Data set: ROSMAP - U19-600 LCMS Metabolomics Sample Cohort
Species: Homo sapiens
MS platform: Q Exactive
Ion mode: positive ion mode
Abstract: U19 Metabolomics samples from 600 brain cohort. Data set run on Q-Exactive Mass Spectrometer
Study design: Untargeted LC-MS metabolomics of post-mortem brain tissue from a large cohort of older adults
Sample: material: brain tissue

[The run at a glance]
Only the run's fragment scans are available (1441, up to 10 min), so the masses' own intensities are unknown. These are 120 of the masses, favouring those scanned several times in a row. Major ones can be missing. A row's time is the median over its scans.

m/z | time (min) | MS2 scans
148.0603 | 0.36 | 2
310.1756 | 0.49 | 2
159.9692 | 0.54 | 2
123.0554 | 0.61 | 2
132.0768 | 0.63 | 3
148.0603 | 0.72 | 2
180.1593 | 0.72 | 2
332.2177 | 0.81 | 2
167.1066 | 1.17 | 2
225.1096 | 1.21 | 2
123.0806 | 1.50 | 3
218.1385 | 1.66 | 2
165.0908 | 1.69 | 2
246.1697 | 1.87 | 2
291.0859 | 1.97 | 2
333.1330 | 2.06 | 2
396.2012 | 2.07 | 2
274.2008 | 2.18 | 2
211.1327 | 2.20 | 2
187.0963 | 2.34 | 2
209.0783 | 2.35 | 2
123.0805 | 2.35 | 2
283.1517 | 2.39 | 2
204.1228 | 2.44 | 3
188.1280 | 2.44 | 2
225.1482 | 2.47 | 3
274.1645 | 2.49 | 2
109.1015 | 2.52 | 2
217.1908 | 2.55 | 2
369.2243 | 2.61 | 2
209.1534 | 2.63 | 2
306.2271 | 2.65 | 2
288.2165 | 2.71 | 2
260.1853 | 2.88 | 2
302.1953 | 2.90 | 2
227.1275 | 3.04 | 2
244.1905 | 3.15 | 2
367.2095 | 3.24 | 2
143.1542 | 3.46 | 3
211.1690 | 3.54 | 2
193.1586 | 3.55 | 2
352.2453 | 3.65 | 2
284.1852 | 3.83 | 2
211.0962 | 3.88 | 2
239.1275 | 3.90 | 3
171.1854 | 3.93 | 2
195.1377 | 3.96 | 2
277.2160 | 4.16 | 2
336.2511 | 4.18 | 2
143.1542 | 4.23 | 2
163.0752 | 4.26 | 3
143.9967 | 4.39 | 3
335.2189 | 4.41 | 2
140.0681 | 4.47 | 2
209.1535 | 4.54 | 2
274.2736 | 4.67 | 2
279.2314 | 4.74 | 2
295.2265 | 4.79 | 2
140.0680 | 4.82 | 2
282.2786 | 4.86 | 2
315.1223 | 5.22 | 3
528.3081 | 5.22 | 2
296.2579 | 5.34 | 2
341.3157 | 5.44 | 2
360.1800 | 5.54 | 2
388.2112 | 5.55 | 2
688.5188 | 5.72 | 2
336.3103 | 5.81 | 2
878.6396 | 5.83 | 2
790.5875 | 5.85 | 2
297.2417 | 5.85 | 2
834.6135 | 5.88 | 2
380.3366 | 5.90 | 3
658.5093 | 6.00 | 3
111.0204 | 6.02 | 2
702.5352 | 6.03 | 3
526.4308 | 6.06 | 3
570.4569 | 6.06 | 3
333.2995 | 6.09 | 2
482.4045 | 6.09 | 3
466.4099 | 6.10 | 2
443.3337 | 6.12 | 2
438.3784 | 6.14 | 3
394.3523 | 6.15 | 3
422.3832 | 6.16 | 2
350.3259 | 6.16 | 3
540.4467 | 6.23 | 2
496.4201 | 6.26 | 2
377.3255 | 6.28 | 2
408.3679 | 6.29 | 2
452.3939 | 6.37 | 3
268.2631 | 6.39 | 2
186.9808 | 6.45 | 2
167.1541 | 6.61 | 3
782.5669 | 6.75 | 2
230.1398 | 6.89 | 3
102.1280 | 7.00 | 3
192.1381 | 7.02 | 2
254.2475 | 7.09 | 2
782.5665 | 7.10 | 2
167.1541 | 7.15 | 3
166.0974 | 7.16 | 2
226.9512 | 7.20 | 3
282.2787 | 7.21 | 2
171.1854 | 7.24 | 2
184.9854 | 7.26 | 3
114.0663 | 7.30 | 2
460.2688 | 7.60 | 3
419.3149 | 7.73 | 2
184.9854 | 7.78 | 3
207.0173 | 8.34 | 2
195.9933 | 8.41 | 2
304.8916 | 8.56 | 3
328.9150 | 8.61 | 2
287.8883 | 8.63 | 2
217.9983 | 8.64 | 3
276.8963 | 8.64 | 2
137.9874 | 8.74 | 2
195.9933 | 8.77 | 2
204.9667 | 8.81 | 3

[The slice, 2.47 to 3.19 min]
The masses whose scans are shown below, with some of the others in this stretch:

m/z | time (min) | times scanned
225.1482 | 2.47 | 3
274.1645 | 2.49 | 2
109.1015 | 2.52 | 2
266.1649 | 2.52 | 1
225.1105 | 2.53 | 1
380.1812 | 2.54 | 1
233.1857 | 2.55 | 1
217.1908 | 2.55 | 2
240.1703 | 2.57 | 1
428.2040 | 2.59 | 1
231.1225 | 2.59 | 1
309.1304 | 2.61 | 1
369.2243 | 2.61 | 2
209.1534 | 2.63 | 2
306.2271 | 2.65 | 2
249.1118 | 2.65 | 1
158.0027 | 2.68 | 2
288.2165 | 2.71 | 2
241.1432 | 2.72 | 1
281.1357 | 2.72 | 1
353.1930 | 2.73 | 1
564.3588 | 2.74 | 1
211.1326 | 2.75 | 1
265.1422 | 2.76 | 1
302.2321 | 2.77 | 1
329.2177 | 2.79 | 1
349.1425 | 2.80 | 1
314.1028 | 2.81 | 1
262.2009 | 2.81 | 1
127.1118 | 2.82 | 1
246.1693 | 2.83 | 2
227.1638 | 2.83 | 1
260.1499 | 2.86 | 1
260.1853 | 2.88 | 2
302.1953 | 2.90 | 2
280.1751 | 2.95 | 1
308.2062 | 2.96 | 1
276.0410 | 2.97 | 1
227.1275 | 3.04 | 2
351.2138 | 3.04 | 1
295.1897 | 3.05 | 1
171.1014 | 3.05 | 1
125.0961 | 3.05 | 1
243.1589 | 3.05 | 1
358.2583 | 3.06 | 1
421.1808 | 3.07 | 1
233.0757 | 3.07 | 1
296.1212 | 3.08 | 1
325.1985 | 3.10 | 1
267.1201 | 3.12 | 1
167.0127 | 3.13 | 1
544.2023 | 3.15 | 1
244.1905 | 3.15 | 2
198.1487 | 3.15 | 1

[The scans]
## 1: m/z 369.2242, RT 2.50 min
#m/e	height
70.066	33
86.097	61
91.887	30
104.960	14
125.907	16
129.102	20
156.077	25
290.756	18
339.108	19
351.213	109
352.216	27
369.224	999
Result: By mass alone: 156.077 C6H10N3O2+, 129.102 C6H13N2O+, 86.097 C5H12N+. No formula scored well. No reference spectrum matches.

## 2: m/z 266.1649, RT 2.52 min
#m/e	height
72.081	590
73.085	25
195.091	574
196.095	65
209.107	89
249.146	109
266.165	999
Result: [M+H]+ of C17H19N3, probably Mirtazapine, CN1CCN2c3ncccc3Cc3ccccc3C2C1. Estimated probability 0.73.
Fragment ions: 72.081 C4H10N+ | 195.091 C13H11N2+ (C4H9N lost) | 209.107 C14H13N2+ (C3H7N lost) | 266.165 precursor
Chance of each structure for C17H19N3 [M+H]+: 0.73 Mirtazapine, CN1CCN2c3ncccc3Cc3ccccc3C2C1 | 0.04 CN1CCN2c3cnccc3Cc3ccccc3C2C1 | 0.04 CN1CCN2c3ccncc3Cc3ccccc3C2C1 | 0.19 not listed

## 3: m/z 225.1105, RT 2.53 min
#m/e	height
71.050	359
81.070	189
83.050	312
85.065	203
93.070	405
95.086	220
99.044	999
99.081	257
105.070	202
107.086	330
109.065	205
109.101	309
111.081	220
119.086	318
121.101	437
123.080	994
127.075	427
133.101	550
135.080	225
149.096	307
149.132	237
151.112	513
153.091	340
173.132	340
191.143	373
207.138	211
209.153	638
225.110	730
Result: Precursor loses C2H2O3 to 151.112. By mass alone: 151.112 C10H15O+, 149.132 C11H17+, 149.096 C10H13O+, 135.080 C9H11O+, 133.101 C10H13+, 127.075 C7H11O2+, 123.080 C8H11O+, 121.101 C9H13+, 119.086 C9H11+, 111.081 C7H11O+, 109.101 C8H13+, 109.065 C7H9O+, 107.086 C8H11+, 105.070 C8H9+, 99.081 C6H11O+, 99.044 C5H7O2+, 95.086 C7H11+, 93.070 C7H9+, 85.065 C5H9O+, 83.050 C5H7O+, 81.070 C6H9+. No formula scored well. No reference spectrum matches.

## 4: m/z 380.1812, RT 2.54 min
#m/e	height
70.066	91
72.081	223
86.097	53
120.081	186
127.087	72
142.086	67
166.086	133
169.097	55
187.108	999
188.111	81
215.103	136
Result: [M+H]+ of C18H25N3O6; a weak lead is Asp-Val-Phe, CC(C)C(NC(=O)C(N)CC(=O)O)C(=O)NC(Cc1ccccc1)C(=O)O or something close to it. Estimated probability 0.66. Likely class: Polypeptides.
Fragment ions: 70.066 C4H8N+ | 72.081 C4H10N+ | 86.097 C5H12N+ | 120.081 C8H10N+ | 127.087 C6H11N2O+ | 142.086 C7H12NO2+ | 166.086 C9H12NO2+ | 169.097 C8H13N2O2+ | 187.108 C8H15N2O3+ | 215.103 C9H15N2O4+

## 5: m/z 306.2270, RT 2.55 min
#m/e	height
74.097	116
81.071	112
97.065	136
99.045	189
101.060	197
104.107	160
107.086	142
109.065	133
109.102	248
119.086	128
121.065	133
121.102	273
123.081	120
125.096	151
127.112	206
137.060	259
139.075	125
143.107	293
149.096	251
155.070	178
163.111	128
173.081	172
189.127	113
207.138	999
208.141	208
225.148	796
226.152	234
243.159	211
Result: C15H32NO5+; most likely C15H28O5 as [M+NH4]+. No structure assigned. Estimated probability 0.83.
Fragment ions: 81.071 C6H9+ | 97.065 C6H9O+ | 99.045 C5H7O2+ | 101.060 C5H9O2+ | 107.086 C8H11+ | 109.065 C7H9O+ | 109.102 C8H13+ | 119.086 C9H11+ | 121.065 C8H9O+ | 121.102 C9H13+ | 123.081 C8H11O+ | 125.096 C8H13O+ | 127.112 C8H15O+ | 137.060 C8H9O2+ | 139.075 C8H11O2+ | 143.107 C8H15O2+ | 149.096 C10H13O+ | 155.070 C8H11O3+ | 163.111 C11H15O+ | 189.127 C13H17O+ | 207.138 C13H19O2+ | 225.148 C13H21O3+ | 243.159 C13H23O4+

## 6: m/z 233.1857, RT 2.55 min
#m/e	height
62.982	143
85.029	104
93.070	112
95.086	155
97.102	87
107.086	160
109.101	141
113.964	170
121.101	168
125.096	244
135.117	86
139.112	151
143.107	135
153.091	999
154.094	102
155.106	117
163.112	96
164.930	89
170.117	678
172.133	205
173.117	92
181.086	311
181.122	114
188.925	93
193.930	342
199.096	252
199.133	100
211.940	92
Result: Best ion formula, uncertain: C11H25N2O3+. This ion alone may not settle the call. Much of the strong signal is not assigned to this ion.

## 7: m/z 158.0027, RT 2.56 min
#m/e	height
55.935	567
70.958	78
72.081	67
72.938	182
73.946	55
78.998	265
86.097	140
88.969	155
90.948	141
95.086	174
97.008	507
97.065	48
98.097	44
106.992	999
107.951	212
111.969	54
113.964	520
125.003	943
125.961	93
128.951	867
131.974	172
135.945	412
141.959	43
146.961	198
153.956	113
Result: Reads as iron adduct ion (FeC5H10O2+). A better scan would help confirm this. Estimated probability 0.95.

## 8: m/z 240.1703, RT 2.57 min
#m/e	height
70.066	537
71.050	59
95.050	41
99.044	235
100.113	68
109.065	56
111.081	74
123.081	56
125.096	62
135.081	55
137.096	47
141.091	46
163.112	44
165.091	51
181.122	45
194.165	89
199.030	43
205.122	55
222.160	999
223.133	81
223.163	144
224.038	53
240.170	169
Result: C12H22N3O2+; most likely C12H21N3O2 as [M+H]+. No structure assigned. Estimated probability 0.84.
Fragment ions: 70.066 C4H8N+ | 71.050 C4H7O+ | 95.050 C6H7O+ | 99.044 C5H7O2+ | 100.113 C6H14N+ | 109.065 C7H9O+ | 111.081 C7H11O+ | 123.081 C8H11O+ | 125.096 C8H13O+ | 135.081 C9H11O+ | 137.096 C9H13O+ | 141.091 C8H13O2+ (C4H9N3 lost) | 163.112 C11H15O+ (CH7N3O lost) | 165.091 C10H13O2+ (C2H9N3 lost) | 181.122 C11H17O2+ (CH5N3 lost) | 194.165 C11H20N3+ (CH2O2 lost) | 222.160 C12H20N3O+ (H2O lost) | 240.170 precursor

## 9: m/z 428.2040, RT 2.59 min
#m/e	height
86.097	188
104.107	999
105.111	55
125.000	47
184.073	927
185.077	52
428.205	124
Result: Likely the lipid LPC 9:1;O2 (C17H34NO9P, [M+H]+). Estimated probability 0.77.
Fragment ions: 86.097 C5H12N+ | 104.107 C5H14NO+ | 125.000 C2H6O4P+ | 184.073 C5H15NO4P+ | 428.205 precursor

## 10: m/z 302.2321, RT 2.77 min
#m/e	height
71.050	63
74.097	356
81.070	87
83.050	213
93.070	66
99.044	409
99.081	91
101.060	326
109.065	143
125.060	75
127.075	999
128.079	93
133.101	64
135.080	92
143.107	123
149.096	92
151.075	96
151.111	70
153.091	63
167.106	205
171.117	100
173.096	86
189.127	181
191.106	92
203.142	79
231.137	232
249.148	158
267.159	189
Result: Composition C16H32NO4+; not identified further. Estimated probability 0.92.
Fragment ions: 71.050 C4H7O+ | 81.070 C6H9+ | 83.050 C5H7O+ | 93.070 C7H9+ | 99.044 C5H7O2+ | 99.081 C6H11O+ | 101.060 C5H9O2+ | 109.065 C7H9O+ | 125.060 C7H9O2+ | 127.075 C7H11O2+ | 133.101 C10H13+ | 135.080 C9H11O+ | 143.107 C8H15O2+ | 149.096 C10H13O+ | 151.075 C9H11O2+ | 151.111 C10H15O+ | 153.091 C9H13O2+ | 171.117 C13H15+ | 189.127 C13H17O+ | 203.142 C14H19O+

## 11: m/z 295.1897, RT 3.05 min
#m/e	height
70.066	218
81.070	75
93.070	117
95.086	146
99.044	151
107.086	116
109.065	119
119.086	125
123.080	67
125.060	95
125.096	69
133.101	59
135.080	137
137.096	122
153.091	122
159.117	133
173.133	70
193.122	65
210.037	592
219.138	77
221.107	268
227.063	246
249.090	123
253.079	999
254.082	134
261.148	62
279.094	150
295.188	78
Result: By mass alone: 173.133 C13H17+, 159.117 C12H15+, 137.096 C9H13O+, 135.080 C9H11O+, 133.101 C10H13+, 125.096 C8H13O+, 125.060 C7H9O2+, 123.080 C8H11O+, 119.086 C9H11+, 109.065 C7H9O+, 107.086 C8H11+, 99.044 C5H7O2+, 95.086 C7H11+, 93.070 C7H9+, 81.070 C6H9+. No formula scored well. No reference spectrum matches.

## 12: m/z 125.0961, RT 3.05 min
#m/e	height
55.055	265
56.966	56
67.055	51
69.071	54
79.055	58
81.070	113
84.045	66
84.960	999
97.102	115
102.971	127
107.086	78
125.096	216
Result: C8H13O+; most likely C8H12O as [M+H]+. No structure assigned. Much of the strong signal is not assigned to this ion.

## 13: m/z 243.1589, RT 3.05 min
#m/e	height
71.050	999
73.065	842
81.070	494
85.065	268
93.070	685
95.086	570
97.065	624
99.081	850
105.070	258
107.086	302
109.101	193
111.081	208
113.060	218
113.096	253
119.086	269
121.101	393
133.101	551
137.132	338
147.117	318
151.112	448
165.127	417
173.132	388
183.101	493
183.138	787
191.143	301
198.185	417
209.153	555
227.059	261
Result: Precursor loses C2H4O2 to 183.138. By mass alone: 165.127 C11H17O+, 151.112 C10H15O+, 137.132 C10H17+, 121.101 C9H13+, 113.096 C7H13O+, 113.060 C6H9O2+, 111.081 C7H11O+, 109.101 C8H13+, 107.086 C8H11+, 99.081 C6H11O+, 97.065 C6H9O+, 95.086 C7H11+, 93.070 C7H9+, 85.065 C5H9O+. No formula scored well. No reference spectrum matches.

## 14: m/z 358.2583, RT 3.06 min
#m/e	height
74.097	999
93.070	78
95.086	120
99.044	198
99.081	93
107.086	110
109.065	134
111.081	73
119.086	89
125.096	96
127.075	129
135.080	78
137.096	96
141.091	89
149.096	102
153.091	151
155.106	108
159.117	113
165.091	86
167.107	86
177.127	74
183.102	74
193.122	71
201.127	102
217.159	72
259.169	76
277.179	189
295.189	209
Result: Best ion formula, uncertain: C19H36NO5+. Estimated probability 0.81.
Fragment ions: 93.070 C7H9+ | 95.086 C7H11+ | 99.044 C5H7O2+ | 99.081 C6H11O+ | 107.086 C8H11+ | 109.065 C7H9O+ | 111.081 C7H11O+ | 119.086 C9H11+ | 125.096 C8H13O+ | 127.075 C7H11O2+ | 135.080 C9H11O+ | 137.096 C9H13O+ | 141.091 C8H13O2+ | 149.096 C10H13O+ | 153.091 C9H13O2+ | 155.106 C9H15O2+ | 159.117 C12H15+ | 165.091 C10H13O2+ | 167.107 C10H15O2+ | 177.127 C12H17O+ | 183.102 C10H15O3+ | 193.122 C12H17O2+ | 259.169 C17H23O2+

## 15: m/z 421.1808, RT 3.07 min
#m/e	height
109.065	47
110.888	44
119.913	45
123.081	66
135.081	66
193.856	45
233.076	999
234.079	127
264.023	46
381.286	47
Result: By mass alone: 135.081 C9H11O+, 123.081 C8H11O+. No formula scored well. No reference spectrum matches.

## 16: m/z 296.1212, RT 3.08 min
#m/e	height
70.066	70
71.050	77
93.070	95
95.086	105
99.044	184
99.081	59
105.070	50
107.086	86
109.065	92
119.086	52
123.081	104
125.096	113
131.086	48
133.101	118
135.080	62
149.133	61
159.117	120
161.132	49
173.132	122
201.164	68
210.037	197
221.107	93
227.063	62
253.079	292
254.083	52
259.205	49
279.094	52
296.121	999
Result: [M+H]+ of C17H17N3S, probably c1ccc2c(c1)N=C(N1CCNCC1)c1ccccc1S2. Estimated probability 0.76.
Fragment ions: 70.066 C4H8N+ | 93.070 C7H9+ | 95.086 C7H11+ | 105.070 C8H9+ | 107.086 C8H11+ | 119.086 C9H11+ | 131.086 C10H11+ | 133.101 C10H13+ | 159.117 C12H15+ | 210.037 C13H8NS+ (C4H10N2 lost) | 221.107 C15H13N2+ (C2H5NS lost) | 227.063 C13H11N2S+ (C4H7N lost) | 253.079 C15H13N2S+ (C2H5N lost) | 279.094 C17H15N2S+ (NH3 lost) | 296.121 precursor
Chance of each structure for C17H17N3S [M+H]+: 0.76 c1ccc2c(c1)N=C(N1CCNCC1)c1ccccc1S2 | 0.24 not listed

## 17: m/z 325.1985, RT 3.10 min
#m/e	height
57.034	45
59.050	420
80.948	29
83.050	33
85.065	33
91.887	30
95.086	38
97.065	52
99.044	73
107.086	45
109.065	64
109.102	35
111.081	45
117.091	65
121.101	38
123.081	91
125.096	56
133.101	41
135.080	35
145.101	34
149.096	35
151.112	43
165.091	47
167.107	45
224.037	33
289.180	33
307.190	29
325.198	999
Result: C16H30NaO5+; most likely C16H30O5 as [M+Na]+. No structure assigned. This ion alone may not settle the call. Estimated probability 0.85.
Fragment ions: 57.034 C3H5O+ | 59.050 C3H7O+ | 83.050 C5H7O+ | 85.065 C5H9O+ | 95.086 C7H11+ | 97.065 C6H9O+ | 99.044 C5H7O2+ | 107.086 C8H11+ | 109.065 C7H9O+ | 109.102 C8H13+ | 111.081 C7H11O+ | 117.091 C6H13O2+ | 121.101 C9H13+ | 123.081 C8H11O+ | 125.096 C8H13O+ | 133.101 C10H13+ | 135.080 C9H11O+ | 145.101 C11H13+ | 149.096 C10H13O+ | 151.112 C10H15O+ | 165.091 C10H13O2+ | 167.107 C10H15O2+ | 325.198 precursor

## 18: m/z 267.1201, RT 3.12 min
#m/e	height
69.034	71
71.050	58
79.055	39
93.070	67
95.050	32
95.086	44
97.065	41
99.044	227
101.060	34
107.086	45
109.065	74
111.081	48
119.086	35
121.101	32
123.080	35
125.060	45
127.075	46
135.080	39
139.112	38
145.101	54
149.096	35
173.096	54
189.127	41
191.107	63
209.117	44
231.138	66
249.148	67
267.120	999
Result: Best ion formula, uncertain: C12H20NaO5+. Estimated probability 0.56.
Fragment ions: 69.034 C4H5O+ | 71.050 C4H7O+ | 79.055 C6H7+ | 93.070 C7H9+ | 95.050 C6H7O+ | 95.086 C7H11+ | 97.065 C6H9O+ | 99.044 C5H7O2+ | 101.060 C5H9O2+ | 107.086 C8H11+ | 109.065 C7H9O+ | 111.081 C7H11O+ | 119.086 C9H11+ | 121.101 C9H13+ | 123.080 C8H11O+ | 125.060 C7H9O2+ | 127.075 C7H11O2+ | 135.080 C9H11O+ | 139.112 C9H15O+ | 145.101 C11H13+ | 149.096 C10H13O+ | 173.096 C12H13O+ | 191.107 C12H15O2+ | 209.117 C12H17O3+ | 267.120 precursor

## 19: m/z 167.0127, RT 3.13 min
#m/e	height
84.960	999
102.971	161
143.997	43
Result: Reads as inorganic or metal-containing ion. Estimated probability 0.80.

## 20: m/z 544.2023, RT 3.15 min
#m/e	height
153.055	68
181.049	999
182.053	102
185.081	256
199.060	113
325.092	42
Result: [M+NH4]+ of C24H30O13; a weak lead is COc1cc(C(=O)OCC2OC(Oc3cc(OC)c(OC)c(OC)c3)C(O)C(O)C2O)cc(OC)c1O or something close to it. Estimated probability 0.53. Likely class: Tannins.
Fragment ions: 153.055 C8H9O3+ | 181.049 C9H9O4+ | 185.081 C9H13O4+ | 199.060 C9H11O5+ | 325.092 C15H17O8+
Chance of each structure for C24H30O13 [M+NH4]+: 0.38 COc1cc(C(=O)OCC2OC(Oc3cc(OC)c(OC)c(OC)c3)C(O)C(O)C2O)cc(OC)c1O | 0.62 not listed

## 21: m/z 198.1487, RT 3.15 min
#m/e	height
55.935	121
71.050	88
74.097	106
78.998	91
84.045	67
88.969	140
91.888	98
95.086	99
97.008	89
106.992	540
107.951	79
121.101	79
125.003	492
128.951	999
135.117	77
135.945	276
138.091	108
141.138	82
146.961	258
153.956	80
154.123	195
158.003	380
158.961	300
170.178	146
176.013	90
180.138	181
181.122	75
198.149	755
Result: Best ion formula, uncertain: C11H20NO2+. A better scan would help confirm this. Much of the strong signal is not assigned to this ion.

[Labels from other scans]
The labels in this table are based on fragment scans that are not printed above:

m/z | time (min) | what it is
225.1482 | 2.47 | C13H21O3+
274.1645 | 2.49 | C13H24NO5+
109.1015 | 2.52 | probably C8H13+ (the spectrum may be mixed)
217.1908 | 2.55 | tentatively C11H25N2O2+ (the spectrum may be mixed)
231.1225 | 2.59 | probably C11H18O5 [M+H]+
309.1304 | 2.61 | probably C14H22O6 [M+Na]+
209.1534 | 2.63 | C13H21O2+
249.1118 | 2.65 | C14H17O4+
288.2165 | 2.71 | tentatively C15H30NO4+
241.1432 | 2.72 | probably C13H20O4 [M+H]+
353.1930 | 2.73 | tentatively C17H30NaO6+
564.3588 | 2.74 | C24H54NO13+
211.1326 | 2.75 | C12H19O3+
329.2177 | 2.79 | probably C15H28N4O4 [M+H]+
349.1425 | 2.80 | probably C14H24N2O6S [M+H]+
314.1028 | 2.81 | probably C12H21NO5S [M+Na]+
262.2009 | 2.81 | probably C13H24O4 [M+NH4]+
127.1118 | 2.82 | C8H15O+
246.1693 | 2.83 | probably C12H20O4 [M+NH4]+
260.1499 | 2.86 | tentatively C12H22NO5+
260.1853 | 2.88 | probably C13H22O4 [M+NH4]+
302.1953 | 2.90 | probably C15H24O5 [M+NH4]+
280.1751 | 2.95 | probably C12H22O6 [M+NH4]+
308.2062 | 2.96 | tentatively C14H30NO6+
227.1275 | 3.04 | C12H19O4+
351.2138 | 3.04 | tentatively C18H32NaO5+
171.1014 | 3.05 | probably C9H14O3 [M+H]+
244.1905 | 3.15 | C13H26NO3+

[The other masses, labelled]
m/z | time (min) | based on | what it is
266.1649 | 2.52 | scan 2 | likely Mirtazapine, C17H19N3 [M+H]+
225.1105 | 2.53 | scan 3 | unknown
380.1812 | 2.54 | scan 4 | tentatively Asp-Val-Phe or an isomer, C18H25N3O6 [M+H]+
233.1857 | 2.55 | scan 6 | tentatively C11H25N2O3+ (the spectrum may be mixed)
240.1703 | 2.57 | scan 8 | probably C12H21N3O2 [M+H]+
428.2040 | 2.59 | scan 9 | likely LPC 9:1;O2, C17H34NO9P [M+H]+
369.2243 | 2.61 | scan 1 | unknown
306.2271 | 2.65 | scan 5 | probably C15H28O5 [M+NH4]+
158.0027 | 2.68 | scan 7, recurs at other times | probably an iron adduct ion (perhaps background, or a peak's tail)
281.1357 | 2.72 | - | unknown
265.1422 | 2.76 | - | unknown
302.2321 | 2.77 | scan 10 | C16H32NO4+
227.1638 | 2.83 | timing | probably [M+H-H2O]+ of the molecule that gives 262.2009 (C13H24O4)
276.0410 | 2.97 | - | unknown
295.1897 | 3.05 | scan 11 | unknown
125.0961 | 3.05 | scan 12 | probably C8H12O [M+H]+ (the spectrum may be mixed)
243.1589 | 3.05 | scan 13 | unknown
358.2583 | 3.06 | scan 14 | tentatively C19H36NO5+
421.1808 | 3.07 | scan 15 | unknown
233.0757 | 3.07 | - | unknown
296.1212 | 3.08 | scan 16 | likely c1ccc2c(c1)N=C(N1CCNCC1)c1ccccc1S2, C17H17N3S [M+H]+
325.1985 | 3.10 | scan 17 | probably C16H30O5 [M+Na]+
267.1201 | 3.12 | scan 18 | tentatively C12H20NaO5+
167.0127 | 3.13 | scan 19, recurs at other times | probably an inorganic or metal-containing ion (perhaps background, or a peak's tail)
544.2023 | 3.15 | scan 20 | tentatively COc1cc(C(=O)OCC2OC(Oc3cc(OC)c(OC)c(OC)c3)C(O)C(O)C2O)cc(OC)c1O or an isomer, C24H30O13 [M+NH4]+
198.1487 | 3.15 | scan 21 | tentatively C11H20NO2+ (the spectrum may be mixed)

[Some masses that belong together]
- At 2.81 min, 2 masses probably come from one molecule, C13H24O4: 262.2009 [M+NH4]+ and 227.1638 [M+H-H2O]+.